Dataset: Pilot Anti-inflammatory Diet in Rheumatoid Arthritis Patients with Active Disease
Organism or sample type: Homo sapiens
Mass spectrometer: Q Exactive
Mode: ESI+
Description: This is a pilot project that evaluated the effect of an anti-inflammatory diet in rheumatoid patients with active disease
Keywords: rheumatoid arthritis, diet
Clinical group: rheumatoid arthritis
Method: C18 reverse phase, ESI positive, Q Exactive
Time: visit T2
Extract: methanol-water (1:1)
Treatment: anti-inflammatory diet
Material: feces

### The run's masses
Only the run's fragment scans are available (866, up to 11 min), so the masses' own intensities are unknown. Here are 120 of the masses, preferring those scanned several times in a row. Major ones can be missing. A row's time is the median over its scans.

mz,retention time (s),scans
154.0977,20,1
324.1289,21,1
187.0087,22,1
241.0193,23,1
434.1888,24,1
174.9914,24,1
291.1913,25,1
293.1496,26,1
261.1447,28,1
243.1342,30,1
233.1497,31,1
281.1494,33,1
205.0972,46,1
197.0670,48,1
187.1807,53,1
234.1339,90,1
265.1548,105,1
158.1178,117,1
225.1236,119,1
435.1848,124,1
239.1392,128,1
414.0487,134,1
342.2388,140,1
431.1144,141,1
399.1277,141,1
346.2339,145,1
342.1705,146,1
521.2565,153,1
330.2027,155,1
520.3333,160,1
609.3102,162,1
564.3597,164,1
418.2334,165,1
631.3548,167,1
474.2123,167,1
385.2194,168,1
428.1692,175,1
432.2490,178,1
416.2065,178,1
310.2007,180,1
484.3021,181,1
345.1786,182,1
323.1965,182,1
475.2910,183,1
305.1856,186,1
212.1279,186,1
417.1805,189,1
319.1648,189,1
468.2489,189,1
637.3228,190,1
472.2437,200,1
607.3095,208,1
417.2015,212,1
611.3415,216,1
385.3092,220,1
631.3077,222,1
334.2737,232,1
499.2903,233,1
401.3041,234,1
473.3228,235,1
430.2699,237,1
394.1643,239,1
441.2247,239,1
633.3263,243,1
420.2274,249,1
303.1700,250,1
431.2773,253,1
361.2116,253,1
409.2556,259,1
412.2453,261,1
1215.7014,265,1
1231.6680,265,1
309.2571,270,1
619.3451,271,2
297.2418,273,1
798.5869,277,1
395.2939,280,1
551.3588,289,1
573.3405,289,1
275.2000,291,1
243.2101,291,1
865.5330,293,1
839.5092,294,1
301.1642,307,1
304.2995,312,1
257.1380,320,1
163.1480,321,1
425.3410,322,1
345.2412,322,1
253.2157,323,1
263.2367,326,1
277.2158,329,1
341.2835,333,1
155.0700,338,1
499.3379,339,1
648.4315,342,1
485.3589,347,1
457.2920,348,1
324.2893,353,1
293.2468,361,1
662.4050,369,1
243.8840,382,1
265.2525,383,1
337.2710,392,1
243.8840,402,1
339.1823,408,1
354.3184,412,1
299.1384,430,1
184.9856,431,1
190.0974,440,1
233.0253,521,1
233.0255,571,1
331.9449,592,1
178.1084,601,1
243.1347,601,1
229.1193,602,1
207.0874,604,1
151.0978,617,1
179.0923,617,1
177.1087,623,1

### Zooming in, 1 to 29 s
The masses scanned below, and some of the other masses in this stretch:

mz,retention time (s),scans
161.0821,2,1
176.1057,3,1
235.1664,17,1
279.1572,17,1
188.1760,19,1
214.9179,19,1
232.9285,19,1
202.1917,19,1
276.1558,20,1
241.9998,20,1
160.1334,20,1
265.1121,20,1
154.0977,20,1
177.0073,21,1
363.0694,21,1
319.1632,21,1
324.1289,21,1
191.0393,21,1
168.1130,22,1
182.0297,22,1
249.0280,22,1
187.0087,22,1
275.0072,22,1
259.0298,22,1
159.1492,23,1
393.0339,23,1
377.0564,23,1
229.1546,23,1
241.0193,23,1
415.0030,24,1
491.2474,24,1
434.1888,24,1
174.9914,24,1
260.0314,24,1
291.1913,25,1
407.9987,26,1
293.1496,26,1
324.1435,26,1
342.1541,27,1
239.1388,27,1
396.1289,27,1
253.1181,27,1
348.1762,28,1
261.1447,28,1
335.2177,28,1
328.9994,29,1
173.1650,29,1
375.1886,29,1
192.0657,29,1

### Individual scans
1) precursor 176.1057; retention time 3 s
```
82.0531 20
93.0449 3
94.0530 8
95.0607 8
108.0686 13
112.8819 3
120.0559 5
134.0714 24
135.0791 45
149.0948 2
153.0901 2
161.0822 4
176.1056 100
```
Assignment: Small ions: 134.0714 C7H8N3+, 120.0559 C6H6N3+. No formula scored well. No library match.

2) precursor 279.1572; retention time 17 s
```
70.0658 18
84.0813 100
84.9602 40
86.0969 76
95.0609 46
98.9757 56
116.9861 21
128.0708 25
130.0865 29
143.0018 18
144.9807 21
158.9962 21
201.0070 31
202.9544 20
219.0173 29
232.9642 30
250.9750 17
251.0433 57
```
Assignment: Small ions: 130.0865 C6H12NO2+, 128.0708 C6H10NO2+, 95.0609 C5H7N2+, 86.0969 C5H12N+, 84.0813 C5H10N+, 70.0658 C4H8N+. Often a marker: 86.0969 (leucine or isoleucine immonium), 84.0813 (lysine or pipecolate immonium), 70.0658 (proline immonium); isomers are possible. No formula scored well. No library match.

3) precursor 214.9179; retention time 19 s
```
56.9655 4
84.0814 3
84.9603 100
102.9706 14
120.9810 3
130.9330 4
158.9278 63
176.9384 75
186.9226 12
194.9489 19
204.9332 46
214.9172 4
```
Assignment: Reads as inorganic or metal-containing ion. Estimated probability 0.80.

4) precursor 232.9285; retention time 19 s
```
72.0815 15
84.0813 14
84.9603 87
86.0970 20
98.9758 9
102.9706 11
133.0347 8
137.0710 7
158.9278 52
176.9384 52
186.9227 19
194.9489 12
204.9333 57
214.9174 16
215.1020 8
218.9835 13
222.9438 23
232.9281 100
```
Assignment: Reads as inorganic or metal-containing ion. Estimated probability 0.80.

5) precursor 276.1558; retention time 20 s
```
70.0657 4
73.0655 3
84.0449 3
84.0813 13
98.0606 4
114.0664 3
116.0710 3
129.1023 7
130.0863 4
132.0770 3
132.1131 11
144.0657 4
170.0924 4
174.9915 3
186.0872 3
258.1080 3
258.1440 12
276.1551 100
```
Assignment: C11H22N3O5+; most likely C11H21N3O5 as [M+H]+. No structure assigned. This scan alone may not settle the call. Estimated probability 0.76.
Peak assignments: 276.1551 C11H22N3O5+ (precursor) | 186.0872 C7H12N3O3+ | 170.0924 C7H12N3O2+ | 144.0657 C6H10NO3+ | 132.1131 C5H14N3O+ | 132.0770 C4H10N3O2+ | 130.0863 C6H12NO2+ | 129.1023 C6H13N2O+ | 116.0710 C5H10NO2+ | 114.0664 C4H8N3O+ | 98.0606 C5H8NO+ | 84.0813 C5H10N+ | 84.0449 C4H6NO+ | 73.0655 C4H9O+ | 70.0657 C4H8N+

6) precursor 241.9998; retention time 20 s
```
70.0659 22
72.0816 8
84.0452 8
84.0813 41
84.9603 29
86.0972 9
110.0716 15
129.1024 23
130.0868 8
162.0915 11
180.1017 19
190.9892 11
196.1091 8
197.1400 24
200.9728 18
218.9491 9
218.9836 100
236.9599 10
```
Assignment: Reads as inorganic or metal-containing ion. This scan alone may not settle the call. Estimated probability 0.77.

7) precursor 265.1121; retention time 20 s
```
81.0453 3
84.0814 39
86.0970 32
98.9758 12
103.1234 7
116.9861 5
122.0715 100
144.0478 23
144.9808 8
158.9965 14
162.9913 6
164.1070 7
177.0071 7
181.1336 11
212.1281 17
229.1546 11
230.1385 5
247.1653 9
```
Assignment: Tentative composition C12H17N4OS+. Estimated probability 0.89.
Peak assignments: 164.1070 C10H14NO+ | 144.0478 C6H10NOS+ | 122.0715 C6H8N3+ | 86.0970 C5H12N+ | 84.0814 C5H10N+

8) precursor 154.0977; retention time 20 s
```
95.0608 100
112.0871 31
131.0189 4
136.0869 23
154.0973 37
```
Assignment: [M+H]+ of C7H11N3O, probably N-Acetylhistamine, CC(=O)NCCc1c[nH]cn1. Estimated probability 0.88.
Peak assignments: 154.0973 C7H12N3O+ (precursor) | 136.0869 C7H10N3+ | 112.0871 C5H10N3+ | 95.0608 C5H7N2+ (*CCc1c[nH]cn1)
Structure candidates for C7H11N3O [M+H]+, most likely first: N-Acetylhistamine, CC(=O)NCCc1c[nH]cn1 (0.88) | other (0.12)

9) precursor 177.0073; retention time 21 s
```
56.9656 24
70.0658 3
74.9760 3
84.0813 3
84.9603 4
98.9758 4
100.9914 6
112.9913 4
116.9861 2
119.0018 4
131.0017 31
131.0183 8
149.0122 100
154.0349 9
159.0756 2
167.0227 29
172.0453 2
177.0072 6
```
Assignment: Likely calcium adduct ion: CaC4H9O5+. Estimated probability 0.97.

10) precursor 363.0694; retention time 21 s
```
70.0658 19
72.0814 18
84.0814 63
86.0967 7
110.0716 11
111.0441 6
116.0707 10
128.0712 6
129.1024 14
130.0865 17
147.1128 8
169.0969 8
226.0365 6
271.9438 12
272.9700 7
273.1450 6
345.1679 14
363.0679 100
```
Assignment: Small ions: 147.1128 C6H15N2O2+, 130.0865 C6H12NO2+, 129.1024 C6H13N2O+, 128.0712 C6H10NO2+, 116.0707 C5H10NO2+, 111.0441 C6H7O2+, 110.0716 C5H8N3+, 86.0967 C5H12N+, 84.0814 C5H10N+, 72.0814 C4H10N+, 70.0658 C4H8N+. Often a marker: 110.0716 (histidine immonium), 84.0814 (lysine or pipecolate immonium), 70.0658 (proline immonium); isomers are possible. Tentative formulas, best first: C11H16N4O8P+, score 0.35; C17H20BrN2O2+, score 0.12. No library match.

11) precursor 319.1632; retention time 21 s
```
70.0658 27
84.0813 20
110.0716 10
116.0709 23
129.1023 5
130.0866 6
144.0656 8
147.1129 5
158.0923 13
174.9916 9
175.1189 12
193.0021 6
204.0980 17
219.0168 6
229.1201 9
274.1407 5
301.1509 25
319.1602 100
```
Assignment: C12H23N4O6+; most likely C12H22N4O6 as [M+H]+. No structure assigned. Estimated probability 0.74.
Peak assignments: 319.1602 C12H23N4O6+ (precursor) | 301.1509 C12H21N4O5+ | 274.1407 C11H20N3O5+ | 204.0980 C7H14N3O4+ | 175.1189 C6H15N4O2+ | 158.0923 C6H12N3O2+ | 147.1129 C6H15N2O2+ | 144.0656 C6H10NO3+ | 130.0866 C6H12NO2+ | 129.1023 C6H13N2O+ | 116.0709 C5H10NO2+ | 110.0716 C5H8N3+ | 84.0813 C5H10N+ | 70.0658 C4H8N+

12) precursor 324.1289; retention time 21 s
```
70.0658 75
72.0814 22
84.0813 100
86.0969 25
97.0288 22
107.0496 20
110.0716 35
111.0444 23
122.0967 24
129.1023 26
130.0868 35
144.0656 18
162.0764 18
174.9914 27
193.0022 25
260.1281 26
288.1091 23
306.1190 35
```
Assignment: Tentative composition C12H22NO9+. Another ion of the same compound would help confirm this. Estimated probability 0.75.
Peak assignments: 306.1190 C12H20NO8+ | 288.1091 C12H18NO7+ | 162.0764 C6H12NO4+ | 144.0656 C6H10NO3+ | 130.0868 C6H12NO2+ | 122.0967 C8H12N+ | 111.0444 C6H7O2+ | 107.0496 C7H7O+ | 97.0288 C5H5O2+ | 86.0969 C5H12N+ | 84.0813 C5H10N+ | 72.0814 C4H10N+ | 70.0658 C4H8N+

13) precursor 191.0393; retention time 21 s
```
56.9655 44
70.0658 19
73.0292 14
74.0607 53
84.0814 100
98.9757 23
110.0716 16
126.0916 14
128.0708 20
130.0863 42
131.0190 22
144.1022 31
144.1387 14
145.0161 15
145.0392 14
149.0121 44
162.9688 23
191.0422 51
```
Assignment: Losses from the precursor: C2H4O2 to 131.0190. Small ions: 73.0292 C3H5O2+. No formula scored well. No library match.

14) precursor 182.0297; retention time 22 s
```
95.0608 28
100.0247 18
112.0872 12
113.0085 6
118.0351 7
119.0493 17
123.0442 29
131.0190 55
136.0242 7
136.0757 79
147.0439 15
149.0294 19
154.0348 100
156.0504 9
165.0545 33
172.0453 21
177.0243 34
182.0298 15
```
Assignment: Losses from the precursor: CO to 154.0348. No formula scored well. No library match.

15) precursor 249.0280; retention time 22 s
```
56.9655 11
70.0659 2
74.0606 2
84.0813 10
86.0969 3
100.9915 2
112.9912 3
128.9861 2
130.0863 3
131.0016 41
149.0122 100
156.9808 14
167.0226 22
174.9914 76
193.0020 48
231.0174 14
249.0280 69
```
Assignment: Reads as metal adduct ion. Estimated probability 0.68.

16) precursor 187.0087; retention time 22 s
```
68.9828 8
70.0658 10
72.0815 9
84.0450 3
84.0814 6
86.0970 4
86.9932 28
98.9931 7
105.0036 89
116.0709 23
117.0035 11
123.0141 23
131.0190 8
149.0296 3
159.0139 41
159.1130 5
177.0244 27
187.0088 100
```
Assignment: Losses from the precursor: CO to 159.0139. No formula scored well. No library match.

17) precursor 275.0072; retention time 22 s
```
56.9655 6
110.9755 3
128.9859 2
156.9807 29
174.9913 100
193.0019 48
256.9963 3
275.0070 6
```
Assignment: Reads as metal adduct ion. Estimated probability 0.89.

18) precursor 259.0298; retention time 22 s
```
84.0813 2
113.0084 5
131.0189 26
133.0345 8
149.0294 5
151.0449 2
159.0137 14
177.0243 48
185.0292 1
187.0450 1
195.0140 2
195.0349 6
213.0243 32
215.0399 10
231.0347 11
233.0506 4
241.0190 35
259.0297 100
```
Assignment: Losses from the precursor: H2O to 241.0190, CO to 231.0347, CO2 to 215.0399, CH2O2 to 213.0243. Tentative formulas, best first: C9H12N2O3PS+, score 0.13. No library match.

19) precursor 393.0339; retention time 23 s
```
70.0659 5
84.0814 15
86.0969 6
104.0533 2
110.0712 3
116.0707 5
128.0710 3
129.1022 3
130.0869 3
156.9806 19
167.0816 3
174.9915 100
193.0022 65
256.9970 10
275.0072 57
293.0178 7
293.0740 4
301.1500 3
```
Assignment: Small ions: 86.0969 C5H12N+, 84.0814 C5H10N+, 70.0659 C4H8N+. Tentative formulas, best first: C11H13N4O10S+, score 0.30. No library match.

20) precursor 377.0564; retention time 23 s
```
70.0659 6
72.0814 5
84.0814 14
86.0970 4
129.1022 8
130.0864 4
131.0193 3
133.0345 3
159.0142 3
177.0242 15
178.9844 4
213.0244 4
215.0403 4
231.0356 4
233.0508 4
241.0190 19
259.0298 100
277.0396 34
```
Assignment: Small ions: 84.0814 C5H10N+, 72.0814 C4H10N+, 70.0659 C4H8N+. No formula scored well. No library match.

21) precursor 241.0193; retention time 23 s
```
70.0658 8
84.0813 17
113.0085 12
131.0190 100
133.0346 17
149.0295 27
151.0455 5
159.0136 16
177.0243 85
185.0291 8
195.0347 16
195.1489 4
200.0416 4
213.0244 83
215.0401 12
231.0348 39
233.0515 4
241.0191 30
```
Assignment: Losses from the precursor: CO to 213.0244. No formula scored well. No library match.

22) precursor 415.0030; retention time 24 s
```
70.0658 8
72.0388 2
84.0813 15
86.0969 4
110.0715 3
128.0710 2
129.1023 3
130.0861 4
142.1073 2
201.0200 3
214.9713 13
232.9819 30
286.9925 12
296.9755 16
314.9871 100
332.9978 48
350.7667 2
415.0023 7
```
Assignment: Small ions: 84.0813 C5H10N+, 70.0658 C4H8N+. Often a marker: 84.0813 (lysine or pipecolate immonium); isomers are possible. Tentative formulas, best first: C17H12BrN4O4+, score 0.12. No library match.

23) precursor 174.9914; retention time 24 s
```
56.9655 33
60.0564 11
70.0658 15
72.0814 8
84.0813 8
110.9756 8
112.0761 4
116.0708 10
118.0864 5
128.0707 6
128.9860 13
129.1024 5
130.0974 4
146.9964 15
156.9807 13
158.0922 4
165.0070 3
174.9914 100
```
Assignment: Likely calcium adduct ion: CaC4H7O5+. Estimated probability 0.52.

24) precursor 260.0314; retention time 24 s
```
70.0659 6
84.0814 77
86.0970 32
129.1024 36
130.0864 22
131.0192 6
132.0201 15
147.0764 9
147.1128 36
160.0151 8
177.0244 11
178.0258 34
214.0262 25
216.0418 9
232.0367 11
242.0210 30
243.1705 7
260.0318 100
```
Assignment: Losses from the precursor: H2O to 242.0210, CO to 232.0367, CO2 to 216.0418, CH2O2 to 214.0262. Small ions: 84.0814 C5H10N+, 70.0659 C4H8N+. Often a marker: 84.0814 (lysine or pipecolate immonium); isomers are possible. No formula scored well. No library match.

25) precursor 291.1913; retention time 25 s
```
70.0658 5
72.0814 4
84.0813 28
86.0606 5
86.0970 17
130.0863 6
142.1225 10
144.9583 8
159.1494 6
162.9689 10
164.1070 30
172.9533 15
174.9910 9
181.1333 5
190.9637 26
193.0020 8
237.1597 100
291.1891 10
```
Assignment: Losses from the precursor: 3 H2O to 237.1597. Small ions: 159.1494 C8H19N2O+, 130.0863 C6H12NO2+, 86.0970 C5H12N+, 84.0813 C5H10N+. Often a marker: 86.0970 (leucine or isoleucine immonium), 84.0813 (lysine or pipecolate immonium); isomers are possible. Tentative formulas, best first: C13H27N2O5+, score 0.30. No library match.

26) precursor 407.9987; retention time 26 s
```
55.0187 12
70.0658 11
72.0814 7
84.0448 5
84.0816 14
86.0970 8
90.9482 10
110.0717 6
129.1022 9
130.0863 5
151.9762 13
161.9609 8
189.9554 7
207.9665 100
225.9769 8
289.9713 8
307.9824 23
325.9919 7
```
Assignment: Reads as inorganic or metal-containing ion. Estimated probability 0.80.

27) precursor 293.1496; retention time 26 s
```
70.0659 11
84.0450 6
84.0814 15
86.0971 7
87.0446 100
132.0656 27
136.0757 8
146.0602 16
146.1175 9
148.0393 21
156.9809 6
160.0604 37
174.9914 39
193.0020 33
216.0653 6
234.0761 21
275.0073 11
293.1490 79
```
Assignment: Tentative composition C15H21N2O4+. Another ion of the same compound would help confirm this. Estimated probability 0.53.
Peak assignments: 293.1490 C15H21N2O4+ (precursor) | 234.0761 C12H12NO4+ | 216.0653 C12H10NO3+ | 160.0604 C6H10NO4+ | 148.0393 C8H6NO2+ | 146.1175 C7H16NO2+ | 146.0602 C9H8NO+ | 136.0757 C8H10NO+ | 132.0656 C5H10NO3+ | 87.0446 C4H7O2+ | 86.0971 C5H12N+ | 84.0814 C5H10N+ | 84.0450 C4H6NO+ | 70.0659 C4H8N+

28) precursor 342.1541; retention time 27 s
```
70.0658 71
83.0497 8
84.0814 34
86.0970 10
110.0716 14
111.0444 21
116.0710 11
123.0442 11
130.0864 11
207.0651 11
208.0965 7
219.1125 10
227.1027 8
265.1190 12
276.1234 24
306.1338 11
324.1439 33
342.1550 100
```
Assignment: Tentative composition C16H24NO7+. This scan alone may not settle the call. Estimated probability 0.83.
Peak assignments: 342.1550 C16H24NO7+ (precursor) | 324.1439 C16H22NO6+ | 306.1338 C16H20NO5+ | 276.1234 C15H18NO4+ | 208.0965 C11H14NO3+ | 207.0651 C11H11O4+ | 130.0864 C6H12NO2+ | 123.0442 C7H7O2+ | 116.0710 C5H10NO2+ | 111.0444 C6H7O2+ | 86.0970 C5H12N+ | 84.0814 C5H10N+ | 83.0497 C5H7O+ | 70.0658 C4H8N+

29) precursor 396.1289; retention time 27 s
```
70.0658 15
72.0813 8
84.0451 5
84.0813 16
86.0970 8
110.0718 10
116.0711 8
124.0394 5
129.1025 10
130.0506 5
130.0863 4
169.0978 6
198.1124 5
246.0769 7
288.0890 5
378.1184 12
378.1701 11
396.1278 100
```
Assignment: Losses from the precursor: H2O to 378.1184. Small ions: 130.0863 C6H12NO2+, 130.0506 C5H8NO3+, 129.1025 C6H13N2O+, 124.0394 C6H6NO2+, 116.0711 C5H10NO2+, 86.0970 C5H12N+, 84.0813 C5H10N+, 84.0451 C4H6NO+, 72.0813 C4H10N+, 70.0658 C4H8N+. Often a marker: 86.0970 (leucine or isoleucine immonium), 84.0813 (lysine or pipecolate immonium), 84.0451 (glutamate or glutamine fragment); isomers are possible. No formula scored well. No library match.

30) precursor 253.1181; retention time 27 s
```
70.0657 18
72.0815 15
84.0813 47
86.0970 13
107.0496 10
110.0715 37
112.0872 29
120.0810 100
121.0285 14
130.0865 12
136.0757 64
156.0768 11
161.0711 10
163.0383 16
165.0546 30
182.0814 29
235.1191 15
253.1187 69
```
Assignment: Tentatively CC(N)C(=O)NC(Cc1ccc(O)cc1)C(=O)O or a related isomer (C12H16N2O4, [M+H]+). Estimated probability 0.51.
Peak assignments: 253.1187 C12H17N2O4+ (precursor) | 182.0814 C9H12NO3+ | 165.0546 C9H9O3+ | 163.0383 C9H7O3+ | 161.0711 C9H9N2O+ | 136.0757 C8H10NO+ | 130.0865 C6H12NO2+ | 121.0285 C7H5O2+ | 120.0810 C8H10N+ | 107.0496 C7H7O+ | 86.0970 C5H12N+ | 84.0813 C5H10N+ | 72.0815 C4H10N+ | 70.0657 C4H8N+
Structure candidates for C12H16N2O4 [M+H]+, most likely first: CC(N)C(=O)NC(Cc1ccc(O)cc1)C(=O)O (0.30) | H-Beta-Ala-Tyr-OH, NCCC(=O)NC(Cc1ccc(O)cc1)C(=O)O (0.12) | CNCC(=O)NC(Cc1ccc(O)cc1)C(=O)O (0.05) | other (0.53)

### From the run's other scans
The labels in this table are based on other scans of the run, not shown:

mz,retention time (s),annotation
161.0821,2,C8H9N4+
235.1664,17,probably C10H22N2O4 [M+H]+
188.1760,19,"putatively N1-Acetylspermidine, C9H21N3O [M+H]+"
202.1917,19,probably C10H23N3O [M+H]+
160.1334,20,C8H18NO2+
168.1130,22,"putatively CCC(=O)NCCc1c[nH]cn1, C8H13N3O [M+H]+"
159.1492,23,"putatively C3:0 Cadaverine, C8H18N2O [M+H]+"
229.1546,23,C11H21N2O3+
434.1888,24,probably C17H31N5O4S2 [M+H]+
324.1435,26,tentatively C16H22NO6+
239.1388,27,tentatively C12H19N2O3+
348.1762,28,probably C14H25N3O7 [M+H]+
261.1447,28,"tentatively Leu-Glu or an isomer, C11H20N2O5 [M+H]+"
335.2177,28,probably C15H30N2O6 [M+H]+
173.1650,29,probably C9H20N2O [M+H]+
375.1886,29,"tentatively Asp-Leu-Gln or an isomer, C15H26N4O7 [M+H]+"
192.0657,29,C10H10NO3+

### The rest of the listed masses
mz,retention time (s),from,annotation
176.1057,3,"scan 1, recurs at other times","unknown (perhaps background, or a peak's tail)"
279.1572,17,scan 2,unknown
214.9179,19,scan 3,probably an inorganic or metal-containing ion
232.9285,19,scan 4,probably an inorganic or metal-containing ion
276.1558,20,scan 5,probably C11H21N3O5 [M+H]+
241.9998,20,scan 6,probably an inorganic or metal-containing ion
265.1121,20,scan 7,tentatively C12H17N4OS+
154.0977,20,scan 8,"likely N-Acetylhistamine, C7H11N3O [M+H]+"
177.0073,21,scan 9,probably a calcium adduct ion
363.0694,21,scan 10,unknown
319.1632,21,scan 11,probably C12H22N4O6 [M+H]+
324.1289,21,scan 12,tentatively C12H22NO9+
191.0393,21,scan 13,unknown
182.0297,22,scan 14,unknown
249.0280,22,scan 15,probably a metal adduct ion
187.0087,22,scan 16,unknown
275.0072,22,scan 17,probably a metal adduct ion
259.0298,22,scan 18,unknown
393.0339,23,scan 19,unknown
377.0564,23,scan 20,unknown
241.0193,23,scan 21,unknown
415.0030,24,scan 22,unknown
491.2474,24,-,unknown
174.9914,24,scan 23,probably a calcium adduct ion
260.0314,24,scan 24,unknown
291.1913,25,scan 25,unknown
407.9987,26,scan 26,probably an inorganic or metal-containing ion
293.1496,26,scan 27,tentatively C15H21N2O4+
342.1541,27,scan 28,tentatively C16H24NO7+
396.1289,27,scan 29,unknown
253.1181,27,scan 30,"tentatively CC(N)C(=O)NC(Cc1ccc(O)cc1)C(=O)O or an isomer, C12H16N2O4 [M+H]+"
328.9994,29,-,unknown